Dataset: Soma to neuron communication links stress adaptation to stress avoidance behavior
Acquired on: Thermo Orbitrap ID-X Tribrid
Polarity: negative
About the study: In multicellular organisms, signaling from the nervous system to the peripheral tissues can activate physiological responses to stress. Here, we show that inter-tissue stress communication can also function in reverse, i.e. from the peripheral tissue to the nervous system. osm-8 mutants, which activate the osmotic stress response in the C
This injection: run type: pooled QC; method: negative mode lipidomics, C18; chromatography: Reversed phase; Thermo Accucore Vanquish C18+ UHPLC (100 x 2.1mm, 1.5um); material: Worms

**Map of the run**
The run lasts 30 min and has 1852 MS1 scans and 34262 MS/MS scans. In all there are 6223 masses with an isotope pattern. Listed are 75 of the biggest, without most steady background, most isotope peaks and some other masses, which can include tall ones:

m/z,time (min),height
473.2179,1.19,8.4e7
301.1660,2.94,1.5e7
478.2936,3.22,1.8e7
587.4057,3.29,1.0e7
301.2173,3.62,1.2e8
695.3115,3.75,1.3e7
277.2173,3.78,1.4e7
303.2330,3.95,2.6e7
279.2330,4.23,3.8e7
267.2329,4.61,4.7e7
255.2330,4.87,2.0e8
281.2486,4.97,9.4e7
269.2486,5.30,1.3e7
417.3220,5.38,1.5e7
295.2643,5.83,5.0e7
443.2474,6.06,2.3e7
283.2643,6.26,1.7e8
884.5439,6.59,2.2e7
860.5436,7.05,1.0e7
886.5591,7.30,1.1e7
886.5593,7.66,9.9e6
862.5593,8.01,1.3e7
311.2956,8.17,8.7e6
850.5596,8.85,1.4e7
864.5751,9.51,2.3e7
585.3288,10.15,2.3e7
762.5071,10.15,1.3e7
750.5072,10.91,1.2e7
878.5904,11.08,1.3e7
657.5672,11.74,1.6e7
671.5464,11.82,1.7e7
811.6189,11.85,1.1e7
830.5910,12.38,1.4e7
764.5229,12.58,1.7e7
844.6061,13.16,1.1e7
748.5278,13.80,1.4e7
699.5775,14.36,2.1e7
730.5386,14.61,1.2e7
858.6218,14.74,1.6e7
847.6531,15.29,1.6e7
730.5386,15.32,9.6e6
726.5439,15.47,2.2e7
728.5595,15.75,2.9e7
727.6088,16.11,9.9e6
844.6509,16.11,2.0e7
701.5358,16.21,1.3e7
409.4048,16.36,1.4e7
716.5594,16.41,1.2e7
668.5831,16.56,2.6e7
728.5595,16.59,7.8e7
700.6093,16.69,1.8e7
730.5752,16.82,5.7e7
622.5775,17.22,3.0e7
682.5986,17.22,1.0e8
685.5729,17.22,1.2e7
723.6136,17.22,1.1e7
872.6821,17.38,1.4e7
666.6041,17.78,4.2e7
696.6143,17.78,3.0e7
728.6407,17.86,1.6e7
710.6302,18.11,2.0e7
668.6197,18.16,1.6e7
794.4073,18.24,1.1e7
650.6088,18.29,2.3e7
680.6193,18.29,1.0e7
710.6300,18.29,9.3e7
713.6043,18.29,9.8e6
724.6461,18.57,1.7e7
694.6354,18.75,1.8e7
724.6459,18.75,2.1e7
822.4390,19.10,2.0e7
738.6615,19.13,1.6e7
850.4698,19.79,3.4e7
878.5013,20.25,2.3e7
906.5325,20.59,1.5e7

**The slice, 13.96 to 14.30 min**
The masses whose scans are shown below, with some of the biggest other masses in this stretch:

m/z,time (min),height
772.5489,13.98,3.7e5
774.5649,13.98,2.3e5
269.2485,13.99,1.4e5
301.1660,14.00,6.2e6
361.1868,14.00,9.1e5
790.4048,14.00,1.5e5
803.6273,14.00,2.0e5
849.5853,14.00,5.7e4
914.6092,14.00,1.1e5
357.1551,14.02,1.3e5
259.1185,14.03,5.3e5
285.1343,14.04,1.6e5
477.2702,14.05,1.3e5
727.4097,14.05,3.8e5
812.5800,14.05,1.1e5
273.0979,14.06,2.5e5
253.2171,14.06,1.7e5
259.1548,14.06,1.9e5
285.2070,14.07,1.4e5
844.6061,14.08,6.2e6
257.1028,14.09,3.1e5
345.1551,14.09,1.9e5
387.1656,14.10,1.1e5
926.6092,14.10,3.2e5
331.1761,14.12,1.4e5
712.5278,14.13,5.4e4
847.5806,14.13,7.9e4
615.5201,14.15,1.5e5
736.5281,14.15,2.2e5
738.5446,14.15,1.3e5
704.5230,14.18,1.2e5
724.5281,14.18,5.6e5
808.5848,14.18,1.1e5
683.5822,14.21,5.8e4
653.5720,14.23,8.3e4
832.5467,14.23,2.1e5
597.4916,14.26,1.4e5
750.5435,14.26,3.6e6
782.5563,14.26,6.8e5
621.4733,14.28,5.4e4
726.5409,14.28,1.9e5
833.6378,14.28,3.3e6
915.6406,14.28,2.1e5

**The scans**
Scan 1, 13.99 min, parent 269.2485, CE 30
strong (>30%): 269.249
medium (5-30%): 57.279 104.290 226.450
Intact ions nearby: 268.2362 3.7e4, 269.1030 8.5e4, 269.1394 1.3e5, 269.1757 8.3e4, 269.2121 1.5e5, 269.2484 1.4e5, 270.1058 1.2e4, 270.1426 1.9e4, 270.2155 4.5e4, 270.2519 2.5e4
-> Ion formula probably C17H33O2-. This scan alone may not settle the call. The spectrum may be mixed.

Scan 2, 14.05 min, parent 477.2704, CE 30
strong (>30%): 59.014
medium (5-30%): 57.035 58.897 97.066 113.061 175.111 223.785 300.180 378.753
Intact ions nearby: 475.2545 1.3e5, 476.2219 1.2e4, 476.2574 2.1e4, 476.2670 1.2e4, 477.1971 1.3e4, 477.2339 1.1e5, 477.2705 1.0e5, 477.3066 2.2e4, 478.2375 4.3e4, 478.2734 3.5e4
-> Composition C23H41O10-; not identified further. Another ion of the same compound would help confirm this. (p = 0.91)

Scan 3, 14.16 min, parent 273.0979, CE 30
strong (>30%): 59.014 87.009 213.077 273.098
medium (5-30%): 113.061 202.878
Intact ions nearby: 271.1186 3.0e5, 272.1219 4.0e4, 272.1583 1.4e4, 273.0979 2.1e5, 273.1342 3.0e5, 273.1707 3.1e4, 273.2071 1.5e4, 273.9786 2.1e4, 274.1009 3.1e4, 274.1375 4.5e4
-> Composition C12H17O7-; not identified further. (p = 0.99)

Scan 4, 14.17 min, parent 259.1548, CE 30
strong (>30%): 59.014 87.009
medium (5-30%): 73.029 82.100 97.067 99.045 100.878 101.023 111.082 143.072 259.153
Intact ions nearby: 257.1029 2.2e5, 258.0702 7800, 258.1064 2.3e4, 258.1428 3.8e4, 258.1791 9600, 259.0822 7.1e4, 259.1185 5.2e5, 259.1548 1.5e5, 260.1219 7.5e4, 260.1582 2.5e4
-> Composition C13H23O5-; not identified further. (p = 1.00)

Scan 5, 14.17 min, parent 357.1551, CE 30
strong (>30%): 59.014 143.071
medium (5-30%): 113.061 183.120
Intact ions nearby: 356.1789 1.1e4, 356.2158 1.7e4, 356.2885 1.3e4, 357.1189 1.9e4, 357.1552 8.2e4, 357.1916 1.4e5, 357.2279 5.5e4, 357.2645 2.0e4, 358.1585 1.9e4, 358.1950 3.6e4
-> Composition C17H25O8-; not identified further. (p = 0.90)

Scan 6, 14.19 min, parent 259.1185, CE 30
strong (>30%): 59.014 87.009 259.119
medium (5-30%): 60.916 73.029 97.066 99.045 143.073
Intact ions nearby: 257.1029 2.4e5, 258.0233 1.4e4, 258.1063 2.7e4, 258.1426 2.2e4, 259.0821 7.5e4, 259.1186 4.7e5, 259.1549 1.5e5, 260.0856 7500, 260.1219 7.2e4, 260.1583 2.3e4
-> Composition C12H19O6-; not identified further. (p = 1.00)

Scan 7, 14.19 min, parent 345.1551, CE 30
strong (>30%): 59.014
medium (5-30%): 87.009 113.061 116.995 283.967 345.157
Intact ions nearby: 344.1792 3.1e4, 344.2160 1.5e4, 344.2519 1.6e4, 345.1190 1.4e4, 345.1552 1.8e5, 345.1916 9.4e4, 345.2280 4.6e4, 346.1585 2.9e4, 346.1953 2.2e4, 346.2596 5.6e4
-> Composition C16H25O8-; not identified further. (p = 0.92)

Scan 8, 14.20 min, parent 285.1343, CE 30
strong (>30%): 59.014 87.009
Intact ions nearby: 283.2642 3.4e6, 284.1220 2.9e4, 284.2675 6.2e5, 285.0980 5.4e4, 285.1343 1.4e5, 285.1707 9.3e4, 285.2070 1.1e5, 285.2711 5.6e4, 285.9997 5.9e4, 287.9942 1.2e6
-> Composition C14H21O6-; not identified further. (p = 0.98)

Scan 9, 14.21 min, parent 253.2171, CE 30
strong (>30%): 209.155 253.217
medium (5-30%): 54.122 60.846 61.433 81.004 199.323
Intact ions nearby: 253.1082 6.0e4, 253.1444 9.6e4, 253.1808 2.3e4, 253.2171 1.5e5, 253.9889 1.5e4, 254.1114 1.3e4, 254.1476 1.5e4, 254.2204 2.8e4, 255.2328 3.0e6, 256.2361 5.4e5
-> C16H29O2-; most likely C16H30O2 as [M-H]-. No structure assigned. This scan alone may not settle the call. (p = 0.75) The spectrum may be mixed.

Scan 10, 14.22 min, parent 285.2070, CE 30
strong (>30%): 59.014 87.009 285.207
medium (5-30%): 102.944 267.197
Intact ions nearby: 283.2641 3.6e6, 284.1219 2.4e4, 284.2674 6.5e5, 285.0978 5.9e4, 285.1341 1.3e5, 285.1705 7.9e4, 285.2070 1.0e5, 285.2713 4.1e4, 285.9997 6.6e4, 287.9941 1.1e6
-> Composition C16H29O4-; not identified further. (p = 1.00)

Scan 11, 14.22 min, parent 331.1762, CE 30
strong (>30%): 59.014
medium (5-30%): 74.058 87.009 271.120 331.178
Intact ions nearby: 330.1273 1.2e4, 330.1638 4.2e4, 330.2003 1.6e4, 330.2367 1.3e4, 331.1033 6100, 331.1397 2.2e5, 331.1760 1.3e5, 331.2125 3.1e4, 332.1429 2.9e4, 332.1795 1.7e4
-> Composition C16H27O7-; not identified further. (p = 0.98)

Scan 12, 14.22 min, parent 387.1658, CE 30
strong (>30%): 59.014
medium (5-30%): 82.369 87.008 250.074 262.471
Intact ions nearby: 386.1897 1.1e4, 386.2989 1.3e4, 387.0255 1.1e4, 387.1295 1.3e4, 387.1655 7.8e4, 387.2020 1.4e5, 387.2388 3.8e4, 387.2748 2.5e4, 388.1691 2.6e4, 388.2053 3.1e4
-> Ion formula probably C18H27O9-. (p = 0.88) The spectrum may be mixed.

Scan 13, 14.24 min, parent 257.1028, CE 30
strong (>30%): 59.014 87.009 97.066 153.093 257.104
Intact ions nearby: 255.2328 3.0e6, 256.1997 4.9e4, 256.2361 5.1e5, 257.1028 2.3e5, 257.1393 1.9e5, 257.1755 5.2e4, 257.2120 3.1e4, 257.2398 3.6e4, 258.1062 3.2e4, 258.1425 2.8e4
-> Composition C12H17O6-; not identified further. (p = 0.99)

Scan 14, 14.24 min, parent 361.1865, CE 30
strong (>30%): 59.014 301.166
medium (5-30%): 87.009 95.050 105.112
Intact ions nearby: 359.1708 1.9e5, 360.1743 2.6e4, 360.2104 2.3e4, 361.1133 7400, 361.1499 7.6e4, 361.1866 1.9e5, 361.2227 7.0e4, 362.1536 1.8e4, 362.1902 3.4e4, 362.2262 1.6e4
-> Composition C17H29O8-; not identified further. (p = 0.97)

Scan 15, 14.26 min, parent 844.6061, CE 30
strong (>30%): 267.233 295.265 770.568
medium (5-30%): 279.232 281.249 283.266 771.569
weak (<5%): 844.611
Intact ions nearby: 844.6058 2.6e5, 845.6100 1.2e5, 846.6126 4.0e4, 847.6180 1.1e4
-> Lipid: PC 17:1_19:1 (C44H84NO8P, [M+CH3COO]-). Double-bond positions are not determined.

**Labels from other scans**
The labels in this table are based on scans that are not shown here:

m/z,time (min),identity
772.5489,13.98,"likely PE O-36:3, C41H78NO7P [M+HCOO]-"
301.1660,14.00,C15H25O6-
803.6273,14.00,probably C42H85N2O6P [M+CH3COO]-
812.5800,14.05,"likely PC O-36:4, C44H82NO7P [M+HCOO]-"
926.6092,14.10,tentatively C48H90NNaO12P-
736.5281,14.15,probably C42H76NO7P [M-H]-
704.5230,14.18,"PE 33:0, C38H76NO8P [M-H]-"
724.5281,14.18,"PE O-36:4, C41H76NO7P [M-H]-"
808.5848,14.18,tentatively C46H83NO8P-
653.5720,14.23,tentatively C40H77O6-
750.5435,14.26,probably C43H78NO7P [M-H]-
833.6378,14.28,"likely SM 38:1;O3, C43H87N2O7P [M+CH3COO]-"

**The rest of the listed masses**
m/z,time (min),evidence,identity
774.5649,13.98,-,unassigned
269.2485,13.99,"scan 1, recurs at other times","tentatively C17H33O2- (the spectrum may be mixed) (perhaps background, or a peak's tail)"
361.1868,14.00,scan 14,C17H29O8-
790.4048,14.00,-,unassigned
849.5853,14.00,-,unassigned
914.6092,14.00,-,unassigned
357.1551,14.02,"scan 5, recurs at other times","C17H25O8- (perhaps background, or a peak's tail)"
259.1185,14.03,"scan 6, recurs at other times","C12H19O6- (perhaps background, or a peak's tail)"
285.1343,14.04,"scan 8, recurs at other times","C14H21O6- (perhaps background, or a peak's tail)"
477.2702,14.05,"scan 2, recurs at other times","probably C23H41O10- (perhaps background, or a peak's tail)"
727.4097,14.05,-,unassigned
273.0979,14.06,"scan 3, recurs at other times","C12H17O7- (perhaps background, or a peak's tail)"
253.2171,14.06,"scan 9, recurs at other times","probably C16H30O2 [M-H]- (the spectrum may be mixed) (perhaps background, or a peak's tail)"
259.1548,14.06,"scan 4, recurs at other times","C13H23O5- (perhaps background, or a peak's tail)"
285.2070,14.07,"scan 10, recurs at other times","C16H29O4- (perhaps background, or a peak's tail)"
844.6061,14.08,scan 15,"PC 17:1_19:1, C44H84NO8P [M+CH3COO]-"
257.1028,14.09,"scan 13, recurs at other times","C12H17O6- (perhaps background, or a peak's tail)"
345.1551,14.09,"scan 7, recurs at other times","C16H25O8- (perhaps background, or a peak's tail)"
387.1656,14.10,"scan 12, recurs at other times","tentatively C18H27O9- (the spectrum may be mixed) (perhaps background, or a peak's tail)"
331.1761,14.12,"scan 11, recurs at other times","C16H27O7- (perhaps background, or a peak's tail)"
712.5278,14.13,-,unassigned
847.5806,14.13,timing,probably [M+NO3]- of the molecule that gives 844.6061 (PC 17:1_19:1)
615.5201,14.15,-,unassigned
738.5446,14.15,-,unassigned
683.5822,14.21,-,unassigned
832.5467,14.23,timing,probably [M-H+CH3COONa]- of the molecule that gives 750.5435 (C43H78NO7P)
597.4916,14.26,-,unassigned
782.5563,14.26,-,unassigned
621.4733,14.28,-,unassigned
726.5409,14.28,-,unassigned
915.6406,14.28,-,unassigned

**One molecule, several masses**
- At 14.08 min, 2 masses probably come from one molecule, PC 17:1_19:1 (C44H84NO8P): 844.6061 [M+CH3COO]- and 847.5806 [M+NO3]-.
- At 14.26 min, 2 masses probably come from one molecule, C43H78NO7P: 750.5435 [M-H]- and 832.5467 [M-H+CH3COONa]-.